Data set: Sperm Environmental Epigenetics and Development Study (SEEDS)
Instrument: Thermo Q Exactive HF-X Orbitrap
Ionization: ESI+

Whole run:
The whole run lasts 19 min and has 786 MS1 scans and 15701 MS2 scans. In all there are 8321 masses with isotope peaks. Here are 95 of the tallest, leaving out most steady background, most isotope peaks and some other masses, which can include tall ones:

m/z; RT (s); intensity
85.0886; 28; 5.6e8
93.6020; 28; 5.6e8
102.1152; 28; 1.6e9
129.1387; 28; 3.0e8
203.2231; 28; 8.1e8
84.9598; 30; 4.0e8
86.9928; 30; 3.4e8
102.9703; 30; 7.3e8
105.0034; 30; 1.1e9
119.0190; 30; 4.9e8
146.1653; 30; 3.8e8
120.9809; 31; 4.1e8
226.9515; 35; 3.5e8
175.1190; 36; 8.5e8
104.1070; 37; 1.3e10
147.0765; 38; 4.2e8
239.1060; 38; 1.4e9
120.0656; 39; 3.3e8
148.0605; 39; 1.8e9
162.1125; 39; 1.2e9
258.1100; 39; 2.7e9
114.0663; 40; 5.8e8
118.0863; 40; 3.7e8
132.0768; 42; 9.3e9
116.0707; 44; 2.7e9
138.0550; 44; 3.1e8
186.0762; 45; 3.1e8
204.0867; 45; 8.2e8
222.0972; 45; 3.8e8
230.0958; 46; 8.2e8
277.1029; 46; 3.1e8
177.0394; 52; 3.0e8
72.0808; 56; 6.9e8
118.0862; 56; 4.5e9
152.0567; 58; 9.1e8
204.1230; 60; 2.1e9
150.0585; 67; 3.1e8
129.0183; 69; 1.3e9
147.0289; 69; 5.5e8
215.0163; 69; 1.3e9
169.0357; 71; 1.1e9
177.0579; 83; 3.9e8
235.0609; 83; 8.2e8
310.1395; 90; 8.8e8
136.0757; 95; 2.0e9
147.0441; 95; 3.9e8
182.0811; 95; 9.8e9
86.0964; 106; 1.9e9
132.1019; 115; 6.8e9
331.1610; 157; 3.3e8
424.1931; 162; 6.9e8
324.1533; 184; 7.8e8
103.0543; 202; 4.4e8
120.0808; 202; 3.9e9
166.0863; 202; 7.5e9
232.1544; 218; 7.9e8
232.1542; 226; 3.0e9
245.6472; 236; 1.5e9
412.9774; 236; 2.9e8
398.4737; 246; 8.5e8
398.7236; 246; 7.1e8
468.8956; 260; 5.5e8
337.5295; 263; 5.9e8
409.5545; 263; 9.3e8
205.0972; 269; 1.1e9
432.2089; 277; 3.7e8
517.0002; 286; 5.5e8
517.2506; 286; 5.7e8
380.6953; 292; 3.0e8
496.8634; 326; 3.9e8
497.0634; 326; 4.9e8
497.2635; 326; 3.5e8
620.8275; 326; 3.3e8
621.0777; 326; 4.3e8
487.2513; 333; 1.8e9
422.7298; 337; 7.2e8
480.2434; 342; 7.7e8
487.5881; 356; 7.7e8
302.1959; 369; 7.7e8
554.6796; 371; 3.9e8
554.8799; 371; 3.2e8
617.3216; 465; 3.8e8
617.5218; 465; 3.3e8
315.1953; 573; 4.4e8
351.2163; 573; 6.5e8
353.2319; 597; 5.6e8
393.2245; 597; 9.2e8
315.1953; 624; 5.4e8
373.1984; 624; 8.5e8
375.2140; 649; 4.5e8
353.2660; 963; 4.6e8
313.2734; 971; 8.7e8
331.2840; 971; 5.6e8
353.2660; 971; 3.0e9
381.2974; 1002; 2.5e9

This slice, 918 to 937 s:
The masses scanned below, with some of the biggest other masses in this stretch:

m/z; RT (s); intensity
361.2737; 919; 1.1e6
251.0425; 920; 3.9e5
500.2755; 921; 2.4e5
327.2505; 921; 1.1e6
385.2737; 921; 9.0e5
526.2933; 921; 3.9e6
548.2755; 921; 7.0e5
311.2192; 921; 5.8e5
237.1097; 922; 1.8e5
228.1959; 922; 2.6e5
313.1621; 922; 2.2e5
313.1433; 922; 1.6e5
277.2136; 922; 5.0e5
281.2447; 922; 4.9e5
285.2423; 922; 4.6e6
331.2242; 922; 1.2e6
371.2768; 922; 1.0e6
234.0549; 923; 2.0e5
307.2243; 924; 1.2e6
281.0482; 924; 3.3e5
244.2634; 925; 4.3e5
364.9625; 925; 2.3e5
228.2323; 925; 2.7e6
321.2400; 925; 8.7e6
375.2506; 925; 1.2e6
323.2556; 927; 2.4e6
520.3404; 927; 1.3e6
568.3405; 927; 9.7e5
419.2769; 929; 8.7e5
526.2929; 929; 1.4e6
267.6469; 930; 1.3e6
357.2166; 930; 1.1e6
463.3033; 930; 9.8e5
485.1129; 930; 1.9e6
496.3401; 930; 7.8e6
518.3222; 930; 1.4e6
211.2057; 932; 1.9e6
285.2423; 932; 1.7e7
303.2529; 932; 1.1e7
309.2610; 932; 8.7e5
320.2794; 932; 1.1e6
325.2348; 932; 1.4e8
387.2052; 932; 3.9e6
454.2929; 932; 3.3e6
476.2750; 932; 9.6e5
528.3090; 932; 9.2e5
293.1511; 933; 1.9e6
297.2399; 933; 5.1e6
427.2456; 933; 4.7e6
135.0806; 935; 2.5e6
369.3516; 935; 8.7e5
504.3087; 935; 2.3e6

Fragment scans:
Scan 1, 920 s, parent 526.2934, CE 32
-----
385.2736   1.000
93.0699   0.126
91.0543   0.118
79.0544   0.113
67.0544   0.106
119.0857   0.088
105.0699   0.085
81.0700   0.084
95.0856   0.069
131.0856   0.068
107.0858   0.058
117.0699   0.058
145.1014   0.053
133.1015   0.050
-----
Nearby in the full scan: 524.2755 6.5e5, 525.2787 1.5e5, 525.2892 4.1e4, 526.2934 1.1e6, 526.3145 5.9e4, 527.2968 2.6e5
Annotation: LPE 22:6, C27H44NO7P, [M+H]+; lysophosphatidylethanolamine by its class-specific fragments. Double-bond position and branching are not determined.
Peaks:
67.0544 = C5H7+
79.0544 = C6H7+
81.0700 = C6H9+
91.0543 = C7H7+
93.0699 = C7H9+
95.0856 = C7H11+
105.0699 = C8H9+
107.0858 = C8H11+
117.0699 = C9H9+
119.0857 = C9H11+
131.0856 = C10H11+
133.1015 = C10H13+
145.1014 = C11H13+
385.2736 = C25H37O3+

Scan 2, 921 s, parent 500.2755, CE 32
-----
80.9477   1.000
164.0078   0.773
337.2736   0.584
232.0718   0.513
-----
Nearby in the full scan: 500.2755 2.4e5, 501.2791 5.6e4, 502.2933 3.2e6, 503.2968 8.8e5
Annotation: Composition C23H44NNaO7P+; not identified further. Class: Glycerophospholipids. This scan alone may not settle the call.
Peaks:
164.0078 = C2H8NNaO4P+
232.0718 = C7H16NNaO4P+
337.2736 = C21H37O3+

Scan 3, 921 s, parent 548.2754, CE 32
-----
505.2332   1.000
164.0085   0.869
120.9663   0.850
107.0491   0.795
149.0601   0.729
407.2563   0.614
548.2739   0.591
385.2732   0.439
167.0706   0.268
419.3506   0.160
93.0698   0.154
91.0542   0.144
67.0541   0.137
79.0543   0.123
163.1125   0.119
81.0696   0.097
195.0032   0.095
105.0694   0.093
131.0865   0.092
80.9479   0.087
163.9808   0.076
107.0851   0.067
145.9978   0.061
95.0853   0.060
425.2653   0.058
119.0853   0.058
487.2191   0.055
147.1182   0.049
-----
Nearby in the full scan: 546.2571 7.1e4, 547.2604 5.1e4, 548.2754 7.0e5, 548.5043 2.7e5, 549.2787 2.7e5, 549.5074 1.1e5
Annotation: Elutes with scan 1, and together they fit one molecule, C27H44NO7P, as [M+H]+ there and [M+Na]+ here. Tentatively the lipid LPE 22:6 (C27H44NO7P, [M+Na]+).
Peaks:
67.0541 = C5H7+
79.0543 = C6H7+
81.0696 = C6H9+
91.0542 = C7H7+
93.0698 = C7H9+
95.0853 = C7H11+
105.0694 = C8H9+
107.0491 = C7H7O+
107.0851 = C8H11+
119.0853 = C9H11+
131.0865 = C10H11+
145.9978 = C2H6NNaO3P+
149.0601 = C9H9O2+
163.1125 = C11H15O+
164.0085 = C2H8NNaO4P+
167.0706 = C9H11O3+
195.0032 = C3H9NaO6P+
385.2732 = C25H37O3+
505.2332 = C25H39NaO7P+ (C2H5N lost)
548.2739 = precursor

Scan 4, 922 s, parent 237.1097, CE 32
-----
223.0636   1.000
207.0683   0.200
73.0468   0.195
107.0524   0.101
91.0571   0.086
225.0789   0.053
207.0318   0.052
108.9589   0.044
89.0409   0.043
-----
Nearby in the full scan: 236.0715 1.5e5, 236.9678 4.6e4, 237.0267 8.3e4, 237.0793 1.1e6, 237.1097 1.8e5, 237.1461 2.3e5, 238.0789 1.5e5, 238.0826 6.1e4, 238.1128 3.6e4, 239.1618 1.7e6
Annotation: Likely siloxane background ion. The spectrum may be mixed.

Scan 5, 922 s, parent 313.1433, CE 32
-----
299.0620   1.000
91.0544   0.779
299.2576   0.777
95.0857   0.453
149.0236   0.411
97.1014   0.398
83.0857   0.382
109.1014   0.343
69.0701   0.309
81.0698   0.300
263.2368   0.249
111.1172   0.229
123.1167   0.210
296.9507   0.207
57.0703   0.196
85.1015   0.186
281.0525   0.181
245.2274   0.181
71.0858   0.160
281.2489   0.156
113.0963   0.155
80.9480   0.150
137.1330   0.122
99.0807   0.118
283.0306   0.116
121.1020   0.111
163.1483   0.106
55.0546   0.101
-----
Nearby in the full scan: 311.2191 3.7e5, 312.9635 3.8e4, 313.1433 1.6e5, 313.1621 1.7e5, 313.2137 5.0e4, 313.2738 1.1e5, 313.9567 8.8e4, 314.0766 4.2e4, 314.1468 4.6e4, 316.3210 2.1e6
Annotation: By mass alone: 137.1330 C10H17+, 123.1167 C9H15+, 113.0963 C7H13O+, 111.1172 C8H15+, 109.1014 C8H13+, 99.0807 C6H11O+, 97.1014 C7H13+, 95.0857 C7H11+, 91.0544 C7H7+, 85.1015 C6H13+, 83.0857 C6H11+, 81.0698 C6H9+, 71.0858 C5H11+, 69.0701 C5H9+, 57.0703 C4H9+, 55.0546 C4H7+. The spectrum may be mixed.

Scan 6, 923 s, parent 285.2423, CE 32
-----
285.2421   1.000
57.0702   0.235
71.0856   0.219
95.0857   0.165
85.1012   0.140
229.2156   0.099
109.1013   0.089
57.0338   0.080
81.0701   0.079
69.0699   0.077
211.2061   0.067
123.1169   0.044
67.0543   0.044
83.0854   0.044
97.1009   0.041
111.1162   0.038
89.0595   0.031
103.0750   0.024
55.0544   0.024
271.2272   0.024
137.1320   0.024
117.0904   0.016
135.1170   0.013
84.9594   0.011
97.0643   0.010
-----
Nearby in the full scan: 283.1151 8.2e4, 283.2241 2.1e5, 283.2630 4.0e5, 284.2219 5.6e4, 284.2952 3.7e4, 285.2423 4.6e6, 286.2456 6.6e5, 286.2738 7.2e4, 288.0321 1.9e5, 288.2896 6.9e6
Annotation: C17H34O4, seen as [M+H-H2O]+: MG 14:0. Compound class: monoacylglycerol.
Peaks:
55.0544 = C4H7+
57.0338 = C3H5O+
57.0702 = C4H9+
67.0543 = C5H7+
69.0699 = C5H9+
71.0856 = C5H11+
81.0701 = C6H9+
83.0854 = C6H11+
85.1012 = C6H13+
95.0857 = C7H11+
97.1009 = C7H13+
103.0750 = C5H11O2+
109.1013 = C8H13+
111.1162 = C8H15+
123.1169 = C9H15+
137.1320 = C10H17+
211.2061 = C14H27O+ (C3H6O2 lost)
229.2156 = C14H29O2+ (C3H4O lost)
285.2421 = precursor

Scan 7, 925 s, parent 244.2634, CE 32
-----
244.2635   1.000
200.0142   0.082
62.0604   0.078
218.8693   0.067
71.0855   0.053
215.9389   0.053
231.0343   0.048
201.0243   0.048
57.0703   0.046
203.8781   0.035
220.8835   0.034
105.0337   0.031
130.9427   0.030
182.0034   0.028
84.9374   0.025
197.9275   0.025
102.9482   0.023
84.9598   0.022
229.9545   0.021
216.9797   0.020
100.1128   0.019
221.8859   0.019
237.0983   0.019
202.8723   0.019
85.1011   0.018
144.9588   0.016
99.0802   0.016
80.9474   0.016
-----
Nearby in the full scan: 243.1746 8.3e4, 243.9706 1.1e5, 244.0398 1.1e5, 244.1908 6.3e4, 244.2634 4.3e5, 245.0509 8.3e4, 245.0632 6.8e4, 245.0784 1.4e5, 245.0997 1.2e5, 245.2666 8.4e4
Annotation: C15H34NO+; most likely C15H33NO as [M+H]+. No structure assigned. The spectrum may be mixed.

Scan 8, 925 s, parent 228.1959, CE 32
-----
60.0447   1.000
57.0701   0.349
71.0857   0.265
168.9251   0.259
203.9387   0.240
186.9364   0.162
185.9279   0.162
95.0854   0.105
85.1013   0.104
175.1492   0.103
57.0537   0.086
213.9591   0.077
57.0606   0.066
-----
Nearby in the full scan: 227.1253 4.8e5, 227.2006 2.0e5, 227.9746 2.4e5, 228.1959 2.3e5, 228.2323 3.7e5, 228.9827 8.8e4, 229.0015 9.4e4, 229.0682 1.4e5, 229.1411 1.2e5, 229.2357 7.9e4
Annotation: Composition C13H26NO2+; not identified further.
Peaks:
57.0701 = C4H9+
60.0447 = C2H6NO+
71.0857 = C5H11+
85.1013 = C6H13+
95.0854 = C7H11+
175.1492 = C13H19+ (2 H2O + NH3 lost)

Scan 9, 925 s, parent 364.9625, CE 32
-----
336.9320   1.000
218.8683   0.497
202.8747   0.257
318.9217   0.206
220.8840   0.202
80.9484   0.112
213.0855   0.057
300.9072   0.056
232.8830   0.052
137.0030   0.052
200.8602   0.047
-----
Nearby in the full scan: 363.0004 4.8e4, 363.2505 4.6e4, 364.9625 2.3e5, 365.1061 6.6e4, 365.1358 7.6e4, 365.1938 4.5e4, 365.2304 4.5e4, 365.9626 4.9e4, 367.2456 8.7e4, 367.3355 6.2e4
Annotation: Likely inorganic or metal-containing ion. The spectrum may be mixed.

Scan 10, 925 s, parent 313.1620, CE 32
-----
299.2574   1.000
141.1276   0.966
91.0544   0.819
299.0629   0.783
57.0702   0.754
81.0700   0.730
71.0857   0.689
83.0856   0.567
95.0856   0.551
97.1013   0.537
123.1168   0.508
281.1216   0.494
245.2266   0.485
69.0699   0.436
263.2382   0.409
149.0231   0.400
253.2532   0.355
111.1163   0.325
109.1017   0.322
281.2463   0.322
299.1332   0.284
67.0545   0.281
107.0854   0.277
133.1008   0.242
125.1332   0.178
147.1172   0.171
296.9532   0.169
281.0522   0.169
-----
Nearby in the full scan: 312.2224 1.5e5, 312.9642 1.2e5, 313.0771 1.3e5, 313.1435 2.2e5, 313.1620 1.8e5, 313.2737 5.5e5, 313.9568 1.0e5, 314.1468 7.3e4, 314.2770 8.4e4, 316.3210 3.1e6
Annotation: By mass alone: 147.1172 C11H15+, 141.1276 C9H17O+, 133.1008 C10H13+, 123.1168 C9H15+, 109.1017 C8H13+, 107.0854 C8H11+, 97.1013 C7H13+, 95.0856 C7H11+, 91.0544 C7H7+, 83.0856 C6H11+, 81.0700 C6H9+, 71.0857 C5H11+, 69.0699 C5H9+, 67.0545 C5H7+, 57.0702 C4H9+. The spectrum may be mixed.

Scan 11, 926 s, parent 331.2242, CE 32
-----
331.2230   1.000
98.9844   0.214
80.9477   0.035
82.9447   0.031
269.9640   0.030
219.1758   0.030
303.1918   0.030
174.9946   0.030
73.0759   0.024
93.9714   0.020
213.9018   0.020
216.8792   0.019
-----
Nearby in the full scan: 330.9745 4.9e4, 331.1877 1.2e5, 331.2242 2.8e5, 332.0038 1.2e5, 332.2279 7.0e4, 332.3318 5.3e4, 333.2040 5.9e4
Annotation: Best ion formula, uncertain: C19H32NaO3+. Another ion of the same compound would help confirm this.

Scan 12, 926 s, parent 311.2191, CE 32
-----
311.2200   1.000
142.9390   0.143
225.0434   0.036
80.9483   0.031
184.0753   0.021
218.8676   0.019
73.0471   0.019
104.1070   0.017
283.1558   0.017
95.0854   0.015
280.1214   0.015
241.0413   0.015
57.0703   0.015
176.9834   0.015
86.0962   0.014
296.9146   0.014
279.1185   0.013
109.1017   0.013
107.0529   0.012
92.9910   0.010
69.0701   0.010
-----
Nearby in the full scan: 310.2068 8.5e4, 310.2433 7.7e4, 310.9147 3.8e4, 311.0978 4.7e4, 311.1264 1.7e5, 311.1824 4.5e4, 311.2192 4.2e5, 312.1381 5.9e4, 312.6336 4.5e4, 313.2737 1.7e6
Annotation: Best ion formula, uncertain: C16H32NaO4+. This scan alone may not settle the call.

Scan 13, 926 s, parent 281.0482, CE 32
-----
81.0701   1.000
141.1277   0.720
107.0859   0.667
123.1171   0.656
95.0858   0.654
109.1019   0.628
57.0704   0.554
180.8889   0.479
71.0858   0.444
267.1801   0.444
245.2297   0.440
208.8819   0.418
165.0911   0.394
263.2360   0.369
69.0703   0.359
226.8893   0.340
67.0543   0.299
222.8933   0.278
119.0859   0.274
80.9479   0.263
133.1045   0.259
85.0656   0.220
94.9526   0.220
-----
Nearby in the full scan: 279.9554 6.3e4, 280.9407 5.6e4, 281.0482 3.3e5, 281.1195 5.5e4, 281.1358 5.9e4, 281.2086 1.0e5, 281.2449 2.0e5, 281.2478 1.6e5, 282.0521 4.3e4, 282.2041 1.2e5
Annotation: By mass alone: 119.0859 C9H11+, 107.0859 C8H11+, 95.0858 C7H11+, 81.0701 C6H9+, 71.0858 C5H11+, 69.0703 C5H9+, 67.0543 C5H7+, 57.0704 C4H9+. The spectrum may be mixed.

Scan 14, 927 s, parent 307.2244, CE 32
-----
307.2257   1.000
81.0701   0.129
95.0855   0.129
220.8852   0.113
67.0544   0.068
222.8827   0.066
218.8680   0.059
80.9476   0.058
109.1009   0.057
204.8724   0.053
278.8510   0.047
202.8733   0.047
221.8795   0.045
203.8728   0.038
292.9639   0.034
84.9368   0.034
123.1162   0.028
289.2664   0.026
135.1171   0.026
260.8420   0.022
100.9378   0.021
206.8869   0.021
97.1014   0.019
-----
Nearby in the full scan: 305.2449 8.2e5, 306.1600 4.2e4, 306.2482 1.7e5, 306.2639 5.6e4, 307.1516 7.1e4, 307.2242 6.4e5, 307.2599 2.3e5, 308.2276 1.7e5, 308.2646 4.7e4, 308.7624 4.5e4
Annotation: Composition C17H32NaO3+; not identified further. Another ion of the same compound would help confirm this.

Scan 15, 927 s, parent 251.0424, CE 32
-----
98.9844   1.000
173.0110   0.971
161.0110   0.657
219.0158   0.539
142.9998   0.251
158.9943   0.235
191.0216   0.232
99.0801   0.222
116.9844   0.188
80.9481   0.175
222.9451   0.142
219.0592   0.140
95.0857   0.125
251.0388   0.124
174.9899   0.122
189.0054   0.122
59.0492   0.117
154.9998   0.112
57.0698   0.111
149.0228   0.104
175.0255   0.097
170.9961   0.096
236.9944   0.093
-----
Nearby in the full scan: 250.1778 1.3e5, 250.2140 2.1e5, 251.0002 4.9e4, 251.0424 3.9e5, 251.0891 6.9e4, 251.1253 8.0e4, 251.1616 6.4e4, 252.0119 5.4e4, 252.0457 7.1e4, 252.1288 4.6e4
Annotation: Likely metal adduct ion.

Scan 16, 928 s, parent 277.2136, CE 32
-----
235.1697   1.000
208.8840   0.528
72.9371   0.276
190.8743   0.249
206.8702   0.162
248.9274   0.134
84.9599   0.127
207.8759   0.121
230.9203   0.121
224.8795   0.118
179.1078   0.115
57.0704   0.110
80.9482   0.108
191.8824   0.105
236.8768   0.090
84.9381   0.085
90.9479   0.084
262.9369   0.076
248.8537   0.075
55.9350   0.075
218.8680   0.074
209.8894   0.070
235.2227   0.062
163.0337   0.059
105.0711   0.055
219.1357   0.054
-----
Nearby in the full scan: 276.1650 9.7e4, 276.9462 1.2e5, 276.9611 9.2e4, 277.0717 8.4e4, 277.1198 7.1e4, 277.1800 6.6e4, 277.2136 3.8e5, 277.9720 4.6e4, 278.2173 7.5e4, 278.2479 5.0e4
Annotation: Best ion formula, uncertain: C18H29O2+. The spectrum may be mixed.

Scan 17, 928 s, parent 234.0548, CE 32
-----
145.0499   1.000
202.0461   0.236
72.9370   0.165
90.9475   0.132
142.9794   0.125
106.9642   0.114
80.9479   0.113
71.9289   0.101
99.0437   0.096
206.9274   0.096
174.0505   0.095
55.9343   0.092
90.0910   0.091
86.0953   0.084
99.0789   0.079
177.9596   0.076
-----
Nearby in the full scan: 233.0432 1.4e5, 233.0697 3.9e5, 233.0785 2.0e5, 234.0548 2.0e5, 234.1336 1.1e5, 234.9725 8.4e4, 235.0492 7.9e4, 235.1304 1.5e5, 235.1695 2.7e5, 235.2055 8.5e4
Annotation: By mass alone: 145.0499 C6H9O4+, 99.0437 C5H7O2+.

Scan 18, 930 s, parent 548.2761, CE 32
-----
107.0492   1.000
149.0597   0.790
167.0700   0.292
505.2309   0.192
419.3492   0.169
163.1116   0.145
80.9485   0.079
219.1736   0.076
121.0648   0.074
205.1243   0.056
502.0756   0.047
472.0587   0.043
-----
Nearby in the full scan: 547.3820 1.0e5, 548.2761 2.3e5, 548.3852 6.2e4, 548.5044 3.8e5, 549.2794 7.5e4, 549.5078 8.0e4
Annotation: Appears at about the same time as scan 1, and the two masses fit one molecule, C27H44NO7P, as [M+H]+ there and [M+Na]+ here. The ion is then C27H44NNaO7P+.
Peaks:
107.0492 = C7H7O+
121.0648 = C8H9O+
149.0597 = C9H9O2+
163.1116 = C11H15O+
167.0700 = C9H11O3+
219.1736 = C15H23O+

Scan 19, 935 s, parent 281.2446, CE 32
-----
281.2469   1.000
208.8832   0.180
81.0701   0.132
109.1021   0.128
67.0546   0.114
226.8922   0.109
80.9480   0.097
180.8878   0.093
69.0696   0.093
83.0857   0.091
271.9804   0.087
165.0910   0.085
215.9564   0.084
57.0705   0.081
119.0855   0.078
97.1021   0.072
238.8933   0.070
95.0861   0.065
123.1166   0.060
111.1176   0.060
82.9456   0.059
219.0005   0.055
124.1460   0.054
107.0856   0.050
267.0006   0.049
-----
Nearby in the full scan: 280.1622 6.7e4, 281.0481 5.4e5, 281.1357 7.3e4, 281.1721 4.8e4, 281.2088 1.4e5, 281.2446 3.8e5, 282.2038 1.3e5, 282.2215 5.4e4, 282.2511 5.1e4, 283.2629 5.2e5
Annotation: Best ion formula, uncertain: C18H33O2+. The spectrum may be mixed.
Peaks:
57.0705 = C4H9+
67.0546 = C5H7+
69.0696 = C5H9+
81.0701 = C6H9+
83.0857 = C6H11+
95.0861 = C7H11+
97.1021 = C7H13+
107.0856 = C8H11+
109.1021 = C8H13+
111.1176 = C8H15+
119.0855 = C9H11+
123.1166 = C9H15+
281.2469 = precursor

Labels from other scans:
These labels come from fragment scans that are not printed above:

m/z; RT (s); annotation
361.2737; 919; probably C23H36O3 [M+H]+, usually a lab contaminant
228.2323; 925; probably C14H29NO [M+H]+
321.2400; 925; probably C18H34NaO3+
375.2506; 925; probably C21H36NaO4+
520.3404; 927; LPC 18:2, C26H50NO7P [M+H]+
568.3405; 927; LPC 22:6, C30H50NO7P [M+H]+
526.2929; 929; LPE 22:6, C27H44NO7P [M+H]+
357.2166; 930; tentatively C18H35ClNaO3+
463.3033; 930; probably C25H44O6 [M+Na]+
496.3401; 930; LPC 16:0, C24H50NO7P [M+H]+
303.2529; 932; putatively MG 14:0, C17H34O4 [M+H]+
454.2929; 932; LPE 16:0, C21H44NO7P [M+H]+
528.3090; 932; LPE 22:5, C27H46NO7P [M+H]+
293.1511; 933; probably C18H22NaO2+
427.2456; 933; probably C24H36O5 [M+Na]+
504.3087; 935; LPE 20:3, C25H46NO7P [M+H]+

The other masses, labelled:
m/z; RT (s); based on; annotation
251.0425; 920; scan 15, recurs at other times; probably a metal adduct ion (perhaps background, or a peak's tail)
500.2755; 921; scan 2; probably C23H44NNaO7P+
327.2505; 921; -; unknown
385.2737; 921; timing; probably an in-source fragment of the molecule that gives 526.2933 (LPE 22:6)
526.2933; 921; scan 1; LPE 22:6, C27H44NO7P [M+H]+
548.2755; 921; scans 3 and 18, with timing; probably [M+Na]+ of the molecule that gives 526.2933 (LPE 22:6)
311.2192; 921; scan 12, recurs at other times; tentatively C16H32NaO4+ (perhaps background, or a peak's tail)
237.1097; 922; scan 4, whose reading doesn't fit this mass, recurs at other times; unknown (perhaps background, or a peak's tail)
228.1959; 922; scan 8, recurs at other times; C13H26NO2+ (perhaps background, or a peak's tail)
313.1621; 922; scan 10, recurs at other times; unknown (perhaps background, or a peak's tail)
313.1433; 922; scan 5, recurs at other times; unknown (perhaps background, or a peak's tail)
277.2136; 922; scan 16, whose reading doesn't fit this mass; unknown
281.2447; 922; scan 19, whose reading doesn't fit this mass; unknown
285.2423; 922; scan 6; putatively MG 14:0, C17H34O4 [M+H-H2O]+
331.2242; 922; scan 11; tentatively C19H32NaO3+
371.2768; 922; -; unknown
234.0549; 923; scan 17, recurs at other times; unknown (perhaps background, or a peak's tail)
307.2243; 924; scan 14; probably C17H32NaO3+
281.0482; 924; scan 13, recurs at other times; unknown (perhaps background, or a peak's tail)
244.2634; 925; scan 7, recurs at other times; probably C15H33NO [M+H]+ (the spectrum may be mixed) (perhaps background, or a peak's tail)
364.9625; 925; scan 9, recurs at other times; probably an inorganic or metal-containing ion (perhaps background, or a peak's tail)
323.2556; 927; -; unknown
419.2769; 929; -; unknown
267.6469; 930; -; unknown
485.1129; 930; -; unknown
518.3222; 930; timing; probably [M+Na]+ of the molecule that gives 496.3401 (LPC 16:0)
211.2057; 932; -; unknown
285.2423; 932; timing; probably [M+H-H2O]+ of the molecule that gives 303.2529 (putatively MG 14:0)
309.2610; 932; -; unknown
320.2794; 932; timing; probably [M+NH4]+ of the molecule that gives 303.2529 (putatively MG 14:0)
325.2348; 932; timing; probably [M+Na]+ of the molecule that gives 303.2529 (putatively MG 14:0)
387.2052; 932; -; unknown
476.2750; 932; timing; probably [M+Na]+ of the molecule that gives 454.2929 (LPE 16:0)
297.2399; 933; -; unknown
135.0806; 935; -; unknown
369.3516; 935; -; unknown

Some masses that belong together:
- At 921 s, 3 masses probably come from one molecule, LPE 22:6 (C27H44NO7P): 526.2933 [M+H]+, 548.2755 [M+Na]+ and 385.2737 fragment.
- At 930 s, 2 masses probably come from one molecule, LPC 16:0 (C24H50NO7P): 496.3401 [M+H]+ and 518.3222 [M+Na]+.
- At 932 s, 4 masses probably come from one molecule, putatively MG 14:0 (C17H34O4): 303.2529 [M+H]+, 325.2348 [M+Na]+, 320.2794 [M+NH4]+ and 285.2423 [M+H-H2O]+.
- At 932 s, 2 masses probably come from one molecule, LPE 16:0 (C21H44NO7P): 454.2929 [M+H]+ and 476.2750 [M+Na]+.